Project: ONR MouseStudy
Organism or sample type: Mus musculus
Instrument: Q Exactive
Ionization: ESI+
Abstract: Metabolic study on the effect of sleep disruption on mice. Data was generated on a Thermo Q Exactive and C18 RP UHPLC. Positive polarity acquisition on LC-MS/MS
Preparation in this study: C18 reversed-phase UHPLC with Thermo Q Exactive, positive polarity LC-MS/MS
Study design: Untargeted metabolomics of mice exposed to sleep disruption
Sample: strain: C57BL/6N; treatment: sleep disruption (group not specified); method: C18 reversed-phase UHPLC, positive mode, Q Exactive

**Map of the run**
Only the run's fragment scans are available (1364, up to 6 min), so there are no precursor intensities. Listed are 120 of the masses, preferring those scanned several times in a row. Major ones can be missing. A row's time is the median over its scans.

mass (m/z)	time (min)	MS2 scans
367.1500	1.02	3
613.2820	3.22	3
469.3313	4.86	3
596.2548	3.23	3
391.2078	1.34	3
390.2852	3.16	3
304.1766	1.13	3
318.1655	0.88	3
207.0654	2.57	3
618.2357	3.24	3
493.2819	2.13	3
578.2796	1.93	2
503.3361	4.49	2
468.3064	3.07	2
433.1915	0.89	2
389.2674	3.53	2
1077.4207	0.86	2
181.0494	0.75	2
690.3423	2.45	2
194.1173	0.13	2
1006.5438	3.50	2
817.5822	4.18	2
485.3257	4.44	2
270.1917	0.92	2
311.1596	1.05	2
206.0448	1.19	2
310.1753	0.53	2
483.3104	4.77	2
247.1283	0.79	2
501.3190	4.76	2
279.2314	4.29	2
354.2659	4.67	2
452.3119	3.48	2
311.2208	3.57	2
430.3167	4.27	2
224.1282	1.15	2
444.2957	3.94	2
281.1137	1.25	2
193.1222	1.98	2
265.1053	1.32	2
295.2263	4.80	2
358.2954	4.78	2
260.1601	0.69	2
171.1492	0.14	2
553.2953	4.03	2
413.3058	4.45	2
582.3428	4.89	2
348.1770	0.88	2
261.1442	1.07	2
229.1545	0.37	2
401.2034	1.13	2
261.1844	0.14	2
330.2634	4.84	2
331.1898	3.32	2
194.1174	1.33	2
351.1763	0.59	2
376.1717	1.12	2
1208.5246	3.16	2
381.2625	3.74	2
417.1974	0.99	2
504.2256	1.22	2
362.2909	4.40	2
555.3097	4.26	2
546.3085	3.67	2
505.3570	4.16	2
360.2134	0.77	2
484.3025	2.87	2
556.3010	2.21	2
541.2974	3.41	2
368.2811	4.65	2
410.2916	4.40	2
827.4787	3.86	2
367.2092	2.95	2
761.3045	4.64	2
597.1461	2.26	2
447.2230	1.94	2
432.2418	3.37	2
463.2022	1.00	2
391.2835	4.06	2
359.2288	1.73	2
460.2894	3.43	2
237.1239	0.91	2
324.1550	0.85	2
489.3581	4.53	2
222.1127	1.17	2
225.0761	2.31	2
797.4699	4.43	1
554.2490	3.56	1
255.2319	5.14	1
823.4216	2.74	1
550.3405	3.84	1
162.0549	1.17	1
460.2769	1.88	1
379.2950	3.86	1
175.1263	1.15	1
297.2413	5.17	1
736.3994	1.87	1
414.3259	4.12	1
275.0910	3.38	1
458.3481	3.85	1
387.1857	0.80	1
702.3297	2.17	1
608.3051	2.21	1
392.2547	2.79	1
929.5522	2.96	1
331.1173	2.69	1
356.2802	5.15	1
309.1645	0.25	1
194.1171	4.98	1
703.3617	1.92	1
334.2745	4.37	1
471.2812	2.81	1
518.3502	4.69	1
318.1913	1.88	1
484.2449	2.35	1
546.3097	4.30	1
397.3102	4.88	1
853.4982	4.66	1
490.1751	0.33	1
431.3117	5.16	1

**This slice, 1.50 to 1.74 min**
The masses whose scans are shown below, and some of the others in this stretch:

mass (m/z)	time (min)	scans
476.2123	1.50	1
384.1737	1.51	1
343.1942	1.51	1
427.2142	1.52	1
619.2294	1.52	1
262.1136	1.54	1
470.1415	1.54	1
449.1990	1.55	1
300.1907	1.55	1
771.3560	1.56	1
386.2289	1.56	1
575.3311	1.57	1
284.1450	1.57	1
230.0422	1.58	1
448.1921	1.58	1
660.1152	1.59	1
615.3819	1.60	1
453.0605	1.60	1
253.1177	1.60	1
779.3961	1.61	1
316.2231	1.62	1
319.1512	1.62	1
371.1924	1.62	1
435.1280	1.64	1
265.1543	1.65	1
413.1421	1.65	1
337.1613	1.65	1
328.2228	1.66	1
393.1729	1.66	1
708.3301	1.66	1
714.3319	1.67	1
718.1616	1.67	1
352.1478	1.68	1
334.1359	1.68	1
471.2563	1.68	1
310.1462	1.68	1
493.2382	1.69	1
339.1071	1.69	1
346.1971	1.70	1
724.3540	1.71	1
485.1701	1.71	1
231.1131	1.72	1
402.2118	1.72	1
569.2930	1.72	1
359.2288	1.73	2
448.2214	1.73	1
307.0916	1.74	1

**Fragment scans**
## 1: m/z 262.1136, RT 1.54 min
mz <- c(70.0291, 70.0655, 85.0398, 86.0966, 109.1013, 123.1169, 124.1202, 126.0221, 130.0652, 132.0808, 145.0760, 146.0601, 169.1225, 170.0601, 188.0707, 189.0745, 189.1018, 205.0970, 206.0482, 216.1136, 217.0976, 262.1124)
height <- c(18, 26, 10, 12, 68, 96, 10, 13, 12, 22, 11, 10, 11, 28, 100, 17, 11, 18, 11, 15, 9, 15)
Fragments with one fitting formula: 145.0760 C9H9N2+, 85.0398 C3H5N2O+.

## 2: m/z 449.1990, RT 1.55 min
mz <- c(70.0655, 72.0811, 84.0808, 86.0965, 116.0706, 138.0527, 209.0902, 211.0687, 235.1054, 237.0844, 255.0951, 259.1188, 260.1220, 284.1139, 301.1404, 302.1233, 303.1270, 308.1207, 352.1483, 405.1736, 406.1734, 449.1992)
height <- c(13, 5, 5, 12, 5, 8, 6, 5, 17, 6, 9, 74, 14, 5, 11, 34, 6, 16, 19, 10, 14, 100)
Ion C19H30N4NaO7+, likely [M+Na]+ of C19H30N4O7; structure open.
Candidates for C19H30N4O7 [M+Na]+, with the chance of each:
  CC(=O)NC(C)C(=O)NC(C(=O)N1CCCC1C(=O)N1CCCC1C(=O)O)C(C)O (in silico), p=0.12
  Asp-Val-Pro-Pro, CC(C)C(NC(=O)C(N)CC(=O)O)C(=O)N1CCCC1C(=O)N1CCCC1C(=O)O, p=0.05
  something else, p=0.83
Fragment ions:
  70.0655: C4H8N+
  72.0811: C4H10N+
  84.0808: C5H10N+
  86.0965: C5H12N+
  116.0706: C5H10NO2+
  138.0527: C5H9NNaO2+
  209.0902: C8H14N2NaO3+
  211.0687: C7H12N2NaO4+
  235.1054: C10H16N2NaO3+
  237.0844: C9H14N2NaO4+
  284.1139: C13H18NO6+
  302.1233: C13H20NO7+
  308.1207: C12H19N3NaO5+
  352.1483: C14H23N3NaO6+ loss of C5H7NO
  405.1736: C17H26N4NaO6+ loss of C2H4O
  406.1734: C18H27N2NaO7+•
  449.1992: precursor

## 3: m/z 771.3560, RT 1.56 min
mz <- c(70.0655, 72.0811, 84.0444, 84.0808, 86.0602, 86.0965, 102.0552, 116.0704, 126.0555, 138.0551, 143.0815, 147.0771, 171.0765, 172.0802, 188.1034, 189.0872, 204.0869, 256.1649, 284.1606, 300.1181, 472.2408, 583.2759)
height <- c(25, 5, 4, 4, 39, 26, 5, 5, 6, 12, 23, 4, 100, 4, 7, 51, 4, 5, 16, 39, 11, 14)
Fragments with one fitting formula: 171.0765 C7H11N2O3+, 143.0815 C6H11N2O2+, 138.0551 C7H8NO2+, 126.0555 C6H8NO2+, 86.0965 C5H12N+, 86.0602 C4H8NO+, 70.0655 C4H8N+. Possible markers: 86.0965 (leucine or isoleucine immonium), 70.0655 (proline immonium).

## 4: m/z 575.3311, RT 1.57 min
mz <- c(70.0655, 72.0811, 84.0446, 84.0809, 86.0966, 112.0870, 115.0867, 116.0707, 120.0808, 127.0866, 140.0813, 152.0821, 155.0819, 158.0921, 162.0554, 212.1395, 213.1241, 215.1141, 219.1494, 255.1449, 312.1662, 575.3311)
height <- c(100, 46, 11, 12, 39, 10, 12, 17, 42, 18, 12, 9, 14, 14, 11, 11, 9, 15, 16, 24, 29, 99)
Ion C27H43N8O6+, likely [M+H]+ of C27H42N8O6; structure open. Class: Polypeptides.
Fragment ions:
  70.0655: C4H8N+
  72.0811: C4H10N+
  84.0446: C4H6NO+
  84.0809: C5H10N+
  86.0966: C5H12N+
  112.0870: C5H10N3+
  115.0867: C5H11N2O+
  116.0707: C5H10NO2+
  120.0808: C8H10N+
  127.0866: C6H11N2O+
  140.0813: C6H10N3O+
  152.0821: C7H10N3O+
  155.0819: C7H11N2O2+
  158.0921: C6H12N3O2+
  162.0554: C9H8NO2+
  212.1395: C10H18N3O2+
  213.1241: C10H17N2O3+
  215.1141: C8H15N4O3+
  219.1494: C13H19N2O+
  255.1449: C11H19N4O3+
  312.1662: C13H22N5O4+
  575.3311: precursor

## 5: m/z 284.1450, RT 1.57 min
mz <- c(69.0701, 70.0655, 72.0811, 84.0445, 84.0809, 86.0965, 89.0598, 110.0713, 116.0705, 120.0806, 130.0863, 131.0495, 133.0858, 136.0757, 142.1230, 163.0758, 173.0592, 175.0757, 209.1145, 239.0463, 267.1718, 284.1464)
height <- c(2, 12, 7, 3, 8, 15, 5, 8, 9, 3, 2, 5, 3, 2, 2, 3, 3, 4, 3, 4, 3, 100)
Ion formula probably C12H23NNaO5+. A better scan would help confirm this.
Fragment ions:
  69.0701: C5H9+
  70.0655: C4H8N+
  72.0811: C4H10N+
  84.0445: C4H6NO+
  84.0809: C5H10N+
  86.0965: C5H12N+
  89.0598: C4H9O2+
  116.0705: C5H10NO2+
  120.0806: C8H10N+
  130.0863: C6H12NO2+
  131.0495: C9H7O+
  133.0858: C6H13O3+
  136.0757: C8H10NO+
  142.1230: C8H16NO+
  163.0758: C10H11O2+
  175.0757: C11H11O2+
  209.1145: C10H18NaO3+ loss of C2H5NO2
  284.1464: precursor

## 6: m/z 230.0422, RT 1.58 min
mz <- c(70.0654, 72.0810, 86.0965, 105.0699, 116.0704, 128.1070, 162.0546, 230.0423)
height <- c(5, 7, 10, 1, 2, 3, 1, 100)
Ion formula C10H9NNaO4+; adduct and structure open. This ion alone may not settle the call.

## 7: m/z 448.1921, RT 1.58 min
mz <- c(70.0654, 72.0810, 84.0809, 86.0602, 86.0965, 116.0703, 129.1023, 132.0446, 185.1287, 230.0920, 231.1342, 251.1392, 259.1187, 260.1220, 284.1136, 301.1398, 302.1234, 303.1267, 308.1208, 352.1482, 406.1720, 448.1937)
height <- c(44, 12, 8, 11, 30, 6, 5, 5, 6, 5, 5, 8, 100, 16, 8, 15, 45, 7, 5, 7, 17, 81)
Ion formula probably C19H26N7O6+.
Fragment ions:
  70.0654: C4H8N+
  72.0810: C4H10N+
  84.0809: C5H10N+
  86.0602: C4H8NO+
  86.0965: C5H12N+
  116.0703: C5H10NO2+
  129.1023: C6H13N2O+
  132.0446: C8H6NO+
  185.1287: C9H17N2O2+
  230.0920: C12H12N3O2+
  251.1392: C13H19N2O3+
  302.1234: C14H16N5O3+
  406.1720: C18H24N5O6+ loss of CH2N2
  448.1937: precursor

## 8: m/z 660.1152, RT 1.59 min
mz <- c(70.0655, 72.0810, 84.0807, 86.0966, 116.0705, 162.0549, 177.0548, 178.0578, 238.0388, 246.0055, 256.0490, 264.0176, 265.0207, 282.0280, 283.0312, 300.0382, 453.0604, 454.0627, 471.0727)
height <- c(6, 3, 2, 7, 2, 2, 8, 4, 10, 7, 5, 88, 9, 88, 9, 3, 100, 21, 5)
Fragments with one fitting formula: 86.0966 C5H12N+, 70.0655 C4H8N+.

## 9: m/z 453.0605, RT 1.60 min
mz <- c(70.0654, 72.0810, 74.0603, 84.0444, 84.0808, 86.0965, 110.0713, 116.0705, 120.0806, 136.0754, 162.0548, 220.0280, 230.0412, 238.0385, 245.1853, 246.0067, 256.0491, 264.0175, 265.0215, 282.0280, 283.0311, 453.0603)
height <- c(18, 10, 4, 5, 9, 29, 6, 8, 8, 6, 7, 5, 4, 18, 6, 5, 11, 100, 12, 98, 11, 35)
Tentative formulas, best first: C18H17N2O10S+ 0.15. Fragments with one fitting formula: 120.0806 C8H10N+, 116.0705 C5H10NO2+, 110.0713 C5H8N3+, 86.0965 C5H12N+, 84.0808 C5H10N+, 84.0444 C4H6NO+, 72.0810 C4H10N+, 70.0654 C4H8N+. Possible markers: 86.0965 (leucine or isoleucine immonium), 70.0654 (proline immonium).

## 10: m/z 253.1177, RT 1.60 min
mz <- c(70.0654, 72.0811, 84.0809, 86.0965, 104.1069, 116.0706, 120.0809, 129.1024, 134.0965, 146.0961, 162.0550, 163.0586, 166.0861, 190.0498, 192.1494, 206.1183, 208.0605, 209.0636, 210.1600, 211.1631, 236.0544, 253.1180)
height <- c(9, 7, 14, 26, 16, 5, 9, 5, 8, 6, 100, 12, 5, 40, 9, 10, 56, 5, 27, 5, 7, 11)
Ion C12H17N2O4+, likely [M+NH4]+ of C12H13NO4; structure open.
Fragment ions:
  70.0654: C4H8N+
  72.0811: C4H10N+
  84.0809: C5H10N+
  86.0965: C5H12N+
  116.0706: C5H10NO2+
  120.0809: C8H10N+
  129.1024: C6H13N2O+
  134.0965: C9H12N+
  146.0961: C10H12N+
  162.0550: C9H8NO2+ loss of C3H9NO2
  166.0861: C9H12NO2+ loss of C3H5NO2
  190.0498: C10H8NO3+
  208.0605: C10H10NO4+ loss of C2H7N
  253.1180: precursor

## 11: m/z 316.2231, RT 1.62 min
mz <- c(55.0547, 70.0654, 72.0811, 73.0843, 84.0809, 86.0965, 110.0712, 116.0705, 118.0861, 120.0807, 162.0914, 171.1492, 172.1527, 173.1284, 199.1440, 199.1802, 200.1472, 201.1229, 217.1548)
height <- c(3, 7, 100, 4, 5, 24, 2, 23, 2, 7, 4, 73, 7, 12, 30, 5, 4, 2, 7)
Likely CC(C)C(N)C(=O)NC(C(=O)NC(C(=O)O)C(C)C)C(C)C or a close isomer (C15H29N3O4, [M+H]+). Class: Polypeptides.
Fragment ions:
  70.0654: C4H8N+
  72.0811: C4H10N+
  84.0809: C5H10N+
  86.0965: C5H12N+
  116.0705: C5H10NO2+
  120.0807: C8H10N+
  162.0914: C10H12NO+
  171.1492: C9H19N2O+
  173.1284: C8H17N2O2+
  199.1440: C10H19N2O2+
  199.1802: C11H23N2O+
  217.1548: C10H21N2O3+ loss of C5H9NO

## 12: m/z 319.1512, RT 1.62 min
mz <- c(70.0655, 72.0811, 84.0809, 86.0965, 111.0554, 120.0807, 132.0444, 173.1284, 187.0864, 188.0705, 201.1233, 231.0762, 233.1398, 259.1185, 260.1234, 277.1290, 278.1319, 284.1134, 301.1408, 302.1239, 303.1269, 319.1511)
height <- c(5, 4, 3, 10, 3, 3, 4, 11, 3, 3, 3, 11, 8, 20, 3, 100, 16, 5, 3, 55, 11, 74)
Ion formula probably C14H19N6O3+. A better scan would help confirm this.
Fragment ions:
  70.0655: C4H8N+
  72.0811: C4H10N+
  86.0965: C5H12N+
  231.0762: C12H11N2O3+ loss of C2H8N4
  233.1398: C12H17N4O+ loss of C2H2N2O2
  259.1185: C13H15N4O2+ loss of CH4N2O
  277.1290: C13H17N4O3+ loss of CH2N2
  284.1134: C14H14N5O2+ loss of H2O + NH3
  302.1239: C14H16N5O3+ loss of NH3
  319.1511: precursor

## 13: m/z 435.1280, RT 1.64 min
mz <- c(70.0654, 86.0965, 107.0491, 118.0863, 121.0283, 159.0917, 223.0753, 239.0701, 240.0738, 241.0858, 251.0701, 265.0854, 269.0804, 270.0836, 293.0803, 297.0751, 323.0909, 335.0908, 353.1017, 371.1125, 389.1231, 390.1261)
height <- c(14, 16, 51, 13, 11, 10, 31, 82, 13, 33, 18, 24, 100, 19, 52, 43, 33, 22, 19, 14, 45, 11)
Tentative formulas, best first: C15H24N4O9P+ 0.11. Precursor loses CH2O2 to 389.1231, CH2O2 + H2O to 371.1125. Fragments with one fitting formula: 159.0917 C10H11N2+, 118.0863 C5H12NO2+, 86.0965 C5H12N+, 70.0654 C4H8N+. Possible markers: 86.0965 (leucine or isoleucine immonium).

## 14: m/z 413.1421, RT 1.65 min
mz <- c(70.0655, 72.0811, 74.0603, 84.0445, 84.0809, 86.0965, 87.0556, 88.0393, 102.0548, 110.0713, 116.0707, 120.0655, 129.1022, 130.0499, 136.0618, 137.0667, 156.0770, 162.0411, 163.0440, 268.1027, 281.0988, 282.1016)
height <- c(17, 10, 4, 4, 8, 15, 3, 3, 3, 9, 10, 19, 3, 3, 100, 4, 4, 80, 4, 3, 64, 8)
C15H20N6O8, [M+H]+: N6-Threonylcarbamoyladenosine or an isomer (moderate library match). CC(O)C(NC(=O)Nc1ncnc2c1ncn2C1OC(CO)C(O)C1O)C(=O)O. Belongs to Purine nucleosides.
Fragment ions:
  74.0603: C3H8NO+
  102.0548: C4H8NO2+
  120.0655: C4H10NO3+
  136.0618: C5H6N5+
  162.0411: C6H4N5O+
  281.0988: C10H13N6O4+

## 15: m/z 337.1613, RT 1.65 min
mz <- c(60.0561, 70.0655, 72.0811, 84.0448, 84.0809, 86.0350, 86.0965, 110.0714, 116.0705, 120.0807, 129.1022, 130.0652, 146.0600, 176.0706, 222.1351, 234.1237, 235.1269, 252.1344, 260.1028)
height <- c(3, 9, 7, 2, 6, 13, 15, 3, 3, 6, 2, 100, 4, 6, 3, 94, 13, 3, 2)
Ion formula probably C14H21N6O4+. This ion alone may not settle the call.
Fragment ions:
  70.0655: C4H8N+
  72.0811: C4H10N+
  84.0809: C5H10N+
  86.0965: C5H12N+
  120.0807: C8H10N+
  130.0652: C9H8N+
  176.0706: C10H10NO2+
  234.1237: C12H16N3O2+

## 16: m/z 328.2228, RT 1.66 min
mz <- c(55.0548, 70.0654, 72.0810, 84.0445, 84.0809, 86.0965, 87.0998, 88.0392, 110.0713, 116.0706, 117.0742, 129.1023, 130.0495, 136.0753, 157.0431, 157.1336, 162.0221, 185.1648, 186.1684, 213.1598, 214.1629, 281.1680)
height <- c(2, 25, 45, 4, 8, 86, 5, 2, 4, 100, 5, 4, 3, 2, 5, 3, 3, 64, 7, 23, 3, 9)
Ion C16H30N3O4+, likely [M+H]+ of C16H29N3O4; structure open. Class: Carboxylic acids and derivatives.
Candidates for C16H29N3O4 [M+H]+, with the chance of each:
  Ile-Val-Pro, CCC(C)C(N)C(=O)NC(C(=O)N1CCCC1C(=O)O)C(C)C, p=0.10
  Val-Ile-Pro, CCC(C)C(NC(=O)C(N)C(C)C)C(=O)N1CCCC1C(=O)O, p=0.08
  Leu-Val-Pro, CC(C)CC(N)C(=O)NC(C(=O)N1CCCC1C(=O)O)C(C)C, p=0.06
  Val-Leu-Pro, CC(C)CC(NC(=O)C(N)C(C)C)C(=O)N1CCCC1C(=O)O, p=0.04
  something else, p=0.72
Fragment ions:
  70.0654: C4H8N+
  72.0810: C4H10N+
  84.0809: C5H10N+
  86.0965: C5H12N+
  110.0713: C5H8N3+
  116.0706: C5H10NO2+
  185.1648: C10H21N2O+
  213.1598: C11H21N2O2+

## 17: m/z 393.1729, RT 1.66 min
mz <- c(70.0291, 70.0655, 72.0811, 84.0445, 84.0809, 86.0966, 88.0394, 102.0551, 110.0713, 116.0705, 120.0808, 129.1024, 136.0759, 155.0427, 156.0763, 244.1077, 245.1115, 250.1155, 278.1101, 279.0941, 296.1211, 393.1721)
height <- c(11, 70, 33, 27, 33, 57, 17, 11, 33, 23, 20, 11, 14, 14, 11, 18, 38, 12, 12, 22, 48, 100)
Ion C16H26N4NaO6+, likely [M+Na]+ of C16H26N4O6; structure open.
Fragment ions:
  70.0291: C3H4NO+
  70.0655: C4H8N+
  72.0811: C4H10N+
  84.0445: C4H6NO+
  84.0809: C5H10N+
  86.0966: C5H12N+
  88.0394: C3H6NO2+
  102.0551: C4H8NO2+
  110.0713: C5H8N3+
  116.0705: C5H10NO2+
  120.0808: C8H10N+
  129.1024: C6H13N2O+
  136.0759: C8H10NO+
  155.0427: C4H8N2NaO3+
  156.0763: C6H10N3O2+
  244.1077: C13H14N3O2+
  245.1115: C8H18N2NaO5+
  250.1155: C10H17N3NaO3+
  278.1101: C11H17N3NaO4+
  279.0941: C11H16N2NaO5+
  296.1211: C11H19N3NaO5+ loss of C5H7NO
  393.1721: precursor

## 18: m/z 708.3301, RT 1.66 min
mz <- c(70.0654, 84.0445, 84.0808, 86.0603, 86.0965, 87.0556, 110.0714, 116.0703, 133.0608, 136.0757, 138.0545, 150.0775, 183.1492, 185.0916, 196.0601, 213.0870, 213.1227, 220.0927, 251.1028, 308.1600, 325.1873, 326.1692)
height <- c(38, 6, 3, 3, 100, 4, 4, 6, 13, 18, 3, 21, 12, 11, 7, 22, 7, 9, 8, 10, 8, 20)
Fragments with one fitting formula: 116.0703 C5H10NO2+, 86.0965 C5H12N+, 84.0445 C4H6NO+, 70.0654 C4H8N+. Possible markers: 86.0965 (leucine or isoleucine immonium), 70.0654 (proline immonium).

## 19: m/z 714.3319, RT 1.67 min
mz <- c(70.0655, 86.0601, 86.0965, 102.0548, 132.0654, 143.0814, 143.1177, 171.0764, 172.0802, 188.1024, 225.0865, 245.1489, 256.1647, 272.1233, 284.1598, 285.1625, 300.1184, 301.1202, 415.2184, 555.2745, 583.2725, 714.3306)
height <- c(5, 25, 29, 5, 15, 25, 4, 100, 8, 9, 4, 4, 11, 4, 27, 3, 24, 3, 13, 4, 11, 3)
Fragments with one fitting formula: 171.0764 C7H11N2O3+, 143.0814 C6H11N2O2+, 132.0654 C5H10NO3+, 86.0965 C5H12N+, 86.0601 C4H8NO+, 70.0655 C4H8N+. Possible markers: 86.0965 (leucine or isoleucine immonium).

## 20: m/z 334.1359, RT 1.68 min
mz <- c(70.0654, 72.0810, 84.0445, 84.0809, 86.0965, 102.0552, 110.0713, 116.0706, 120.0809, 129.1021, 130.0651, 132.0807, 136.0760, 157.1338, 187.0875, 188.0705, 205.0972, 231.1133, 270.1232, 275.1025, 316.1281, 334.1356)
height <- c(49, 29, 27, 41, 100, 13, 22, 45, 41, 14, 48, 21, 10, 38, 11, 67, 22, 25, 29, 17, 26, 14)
Tentative formulas, best first: C17H18F2N3O2+ 0.16. Fragments with one fitting formula: 157.1338 C8H17N2O+, 136.0760 C8H10NO+, 132.0807 C9H10N+, 130.0651 C9H8N+, 120.0809 C8H10N+, 116.0706 C5H10NO2+, 102.0552 C4H8NO2+, 86.0965 C5H12N+, 84.0809 C5H10N+, 84.0445 C4H6NO+, 72.0810 C4H10N+, 70.0654 C4H8N+. Possible markers: 130.0651 (indole methylene), 120.0809 (phenylalanine immonium), 86.0965 (leucine or isoleucine immonium).

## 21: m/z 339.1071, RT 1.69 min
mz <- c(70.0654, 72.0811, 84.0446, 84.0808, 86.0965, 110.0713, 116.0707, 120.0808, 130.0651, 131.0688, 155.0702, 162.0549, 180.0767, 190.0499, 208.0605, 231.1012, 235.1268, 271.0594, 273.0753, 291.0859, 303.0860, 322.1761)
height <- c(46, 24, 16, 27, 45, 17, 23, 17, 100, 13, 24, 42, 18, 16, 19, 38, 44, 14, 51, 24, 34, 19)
Precursor loses 2 H2O to 303.0860. Fragments with one fitting formula: 130.0651 C9H8N+, 120.0808 C8H10N+, 116.0707 C5H10NO2+, 86.0965 C5H12N+, 84.0808 C5H10N+, 84.0446 C4H6NO+, 72.0811 C4H10N+, 70.0654 C4H8N+. Possible markers: 130.0651 (indole methylene), 120.0808 (phenylalanine immonium), 86.0965 (leucine or isoleucine immonium).

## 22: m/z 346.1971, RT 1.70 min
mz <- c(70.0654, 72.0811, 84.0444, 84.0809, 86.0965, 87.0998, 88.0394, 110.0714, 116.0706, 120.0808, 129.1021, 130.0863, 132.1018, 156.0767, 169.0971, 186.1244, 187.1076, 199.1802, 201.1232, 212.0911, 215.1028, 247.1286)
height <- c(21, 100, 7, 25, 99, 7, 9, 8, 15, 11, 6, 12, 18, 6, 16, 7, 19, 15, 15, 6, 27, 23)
Tentatively Val-Asp-Ile, CCC(C)C(NC(=O)C(CC(=O)O)NC(=O)C(N)C(C)C)C(=O)O or a related isomer (C15H27N3O6, [M+H]+). Class: Polypeptides.
Candidates for C15H27N3O6 [M+H]+, with the chance of each:
  Val-Asp-Ile, CCC(C)C(NC(=O)C(CC(=O)O)NC(=O)C(N)C(C)C)C(=O)O, p=0.14
  Val-Asp-Leu, CC(C)CC(NC(=O)C(CC(=O)O)NC(=O)C(N)C(C)C)C(=O)O, p=0.06
  something else, p=0.80
Fragment ions:
  70.0654: C4H8N+
  72.0811: C4H10N+
  84.0444: C4H6NO+
  84.0809: C5H10N+
  86.0965: C5H12N+
  88.0394: C3H6NO2+
  110.0714: C5H8N3+
  116.0706: C5H10NO2+
  120.0808: C8H10N+
  129.1021: C6H13N2O+
  130.0863: C6H12NO2+
  132.1018: C6H14NO2+
  156.0767: C6H10N3O2+
  169.0971: C8H13N2O2+
  186.1244: C8H16N3O2+
  187.1076: C8H15N2O3+
  199.1802: C11H23N2O+
  201.1232: C9H17N2O3+
  212.0911: C10H14NO4+
  215.1028: C9H15N2O4+
  247.1286: C10H19N2O5+ loss of C5H9NO

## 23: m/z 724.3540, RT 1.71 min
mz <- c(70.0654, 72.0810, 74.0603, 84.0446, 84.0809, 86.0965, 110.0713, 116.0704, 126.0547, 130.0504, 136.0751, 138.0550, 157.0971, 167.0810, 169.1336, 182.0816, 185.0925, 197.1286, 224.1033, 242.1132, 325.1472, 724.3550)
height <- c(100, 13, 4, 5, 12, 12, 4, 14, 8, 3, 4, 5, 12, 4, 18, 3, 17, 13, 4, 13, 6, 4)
Ion formula C32H50N7O12+; adduct and structure open. Class: Polypeptides.
Fragment ions:
  70.0654: C4H8N+
  72.0810: C4H10N+
  84.0446: C4H6NO+
  84.0809: C5H10N+
  86.0965: C5H12N+
  110.0713: C5H8N3+
  116.0704: C5H10NO2+
  126.0547: C6H8NO2+
  136.0751: C8H10NO+
  138.0550: C7H8NO2+
  157.0971: C7H13N2O2+
  167.0810: C8H11N2O2+
  169.1336: C9H17N2O+
  185.0925: C8H13N2O3+
  197.1286: C10H17N2O2+
  224.1033: C10H14N3O3+
  242.1132: C10H16N3O4+
  325.1472: C9H21N6O7+
  724.3550: precursor

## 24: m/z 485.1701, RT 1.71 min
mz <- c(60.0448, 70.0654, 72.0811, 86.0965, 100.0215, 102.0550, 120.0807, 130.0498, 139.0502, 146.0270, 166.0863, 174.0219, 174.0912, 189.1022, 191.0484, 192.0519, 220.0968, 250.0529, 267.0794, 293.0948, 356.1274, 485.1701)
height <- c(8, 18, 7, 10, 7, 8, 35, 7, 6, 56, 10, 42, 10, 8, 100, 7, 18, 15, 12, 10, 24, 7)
Tentative formulas, best first: C20H29N4O8S+ 0.08. Precursor loses C5H7NO3 to 356.1274. Fragments with one fitting formula: 139.0502 C6H7N2O2+, 130.0498 C5H8NO3+, 120.0807 C8H10N+, 102.0550 C4H8NO2+, 86.0965 C5H12N+, 72.0811 C4H10N+, 70.0654 C4H8N+, 60.0448 C2H6NO+. Possible markers: 120.0807 (phenylalanine immonium), 70.0654 (proline immonium).

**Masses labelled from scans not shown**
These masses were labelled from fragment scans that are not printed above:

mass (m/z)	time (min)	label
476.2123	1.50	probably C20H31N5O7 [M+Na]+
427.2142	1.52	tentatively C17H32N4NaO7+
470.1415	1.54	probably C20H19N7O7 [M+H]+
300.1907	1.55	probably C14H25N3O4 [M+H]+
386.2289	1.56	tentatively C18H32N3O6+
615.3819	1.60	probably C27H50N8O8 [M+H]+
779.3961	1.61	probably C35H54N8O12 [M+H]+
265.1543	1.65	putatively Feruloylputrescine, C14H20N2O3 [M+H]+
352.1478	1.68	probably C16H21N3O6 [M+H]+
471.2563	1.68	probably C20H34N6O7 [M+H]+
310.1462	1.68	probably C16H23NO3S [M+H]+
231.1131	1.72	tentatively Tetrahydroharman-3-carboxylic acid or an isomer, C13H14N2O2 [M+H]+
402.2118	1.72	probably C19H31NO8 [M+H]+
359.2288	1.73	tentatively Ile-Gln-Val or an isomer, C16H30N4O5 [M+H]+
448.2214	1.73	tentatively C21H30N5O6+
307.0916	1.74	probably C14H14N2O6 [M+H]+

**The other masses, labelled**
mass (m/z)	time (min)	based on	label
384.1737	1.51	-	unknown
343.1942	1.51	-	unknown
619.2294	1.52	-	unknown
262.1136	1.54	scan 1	unknown
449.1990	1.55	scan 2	probably C19H30N4O7 [M+Na]+
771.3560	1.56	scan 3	unknown
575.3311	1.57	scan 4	probably C27H42N8O6 [M+H]+
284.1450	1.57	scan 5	tentatively C12H23NNaO5+
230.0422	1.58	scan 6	probably C10H9NNaO4+
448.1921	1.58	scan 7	tentatively C19H26N7O6+
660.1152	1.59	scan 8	unknown
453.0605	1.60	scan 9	unknown
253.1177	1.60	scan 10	probably C12H13NO4 [M+NH4]+
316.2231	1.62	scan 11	likely CC(C)C(N)C(=O)NC(C(=O)NC(C(=O)O)C(C)C)C(C)C or an isomer, C15H29N3O4 [M+H]+
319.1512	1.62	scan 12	tentatively C14H19N6O3+
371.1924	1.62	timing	probably [M+H]+ of the molecule that gives 393.1729 (C16H26N4O6)
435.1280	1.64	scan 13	unknown
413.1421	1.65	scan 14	tentatively N6-Threonylcarbamoyladenosine or an isomer, C15H20N6O8 [M+H]+
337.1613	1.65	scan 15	tentatively C14H21N6O4+
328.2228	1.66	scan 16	probably C16H29N3O4 [M+H]+
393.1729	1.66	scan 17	probably C16H26N4O6 [M+Na]+
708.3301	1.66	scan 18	unknown
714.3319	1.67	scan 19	unknown
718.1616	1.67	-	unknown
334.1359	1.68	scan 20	unknown
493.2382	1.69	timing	probably [M+Na]+ of the molecule that gives 471.2563 (C20H34N6O7)
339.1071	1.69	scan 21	unknown
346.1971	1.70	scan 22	tentatively Val-Asp-Ile or an isomer, C15H27N3O6 [M+H]+
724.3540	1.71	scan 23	C32H50N7O12+
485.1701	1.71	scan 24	unknown
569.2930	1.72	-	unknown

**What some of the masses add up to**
- At 1.66 min, 2 masses probably come from one molecule, C16H26N4O6: 393.1729 [M+Na]+ and 371.1924 [M+H]+.
- At 1.68 min, 2 masses probably come from one molecule, C20H34N6O7: 471.2563 [M+H]+ and 493.2382 [M+Na]+.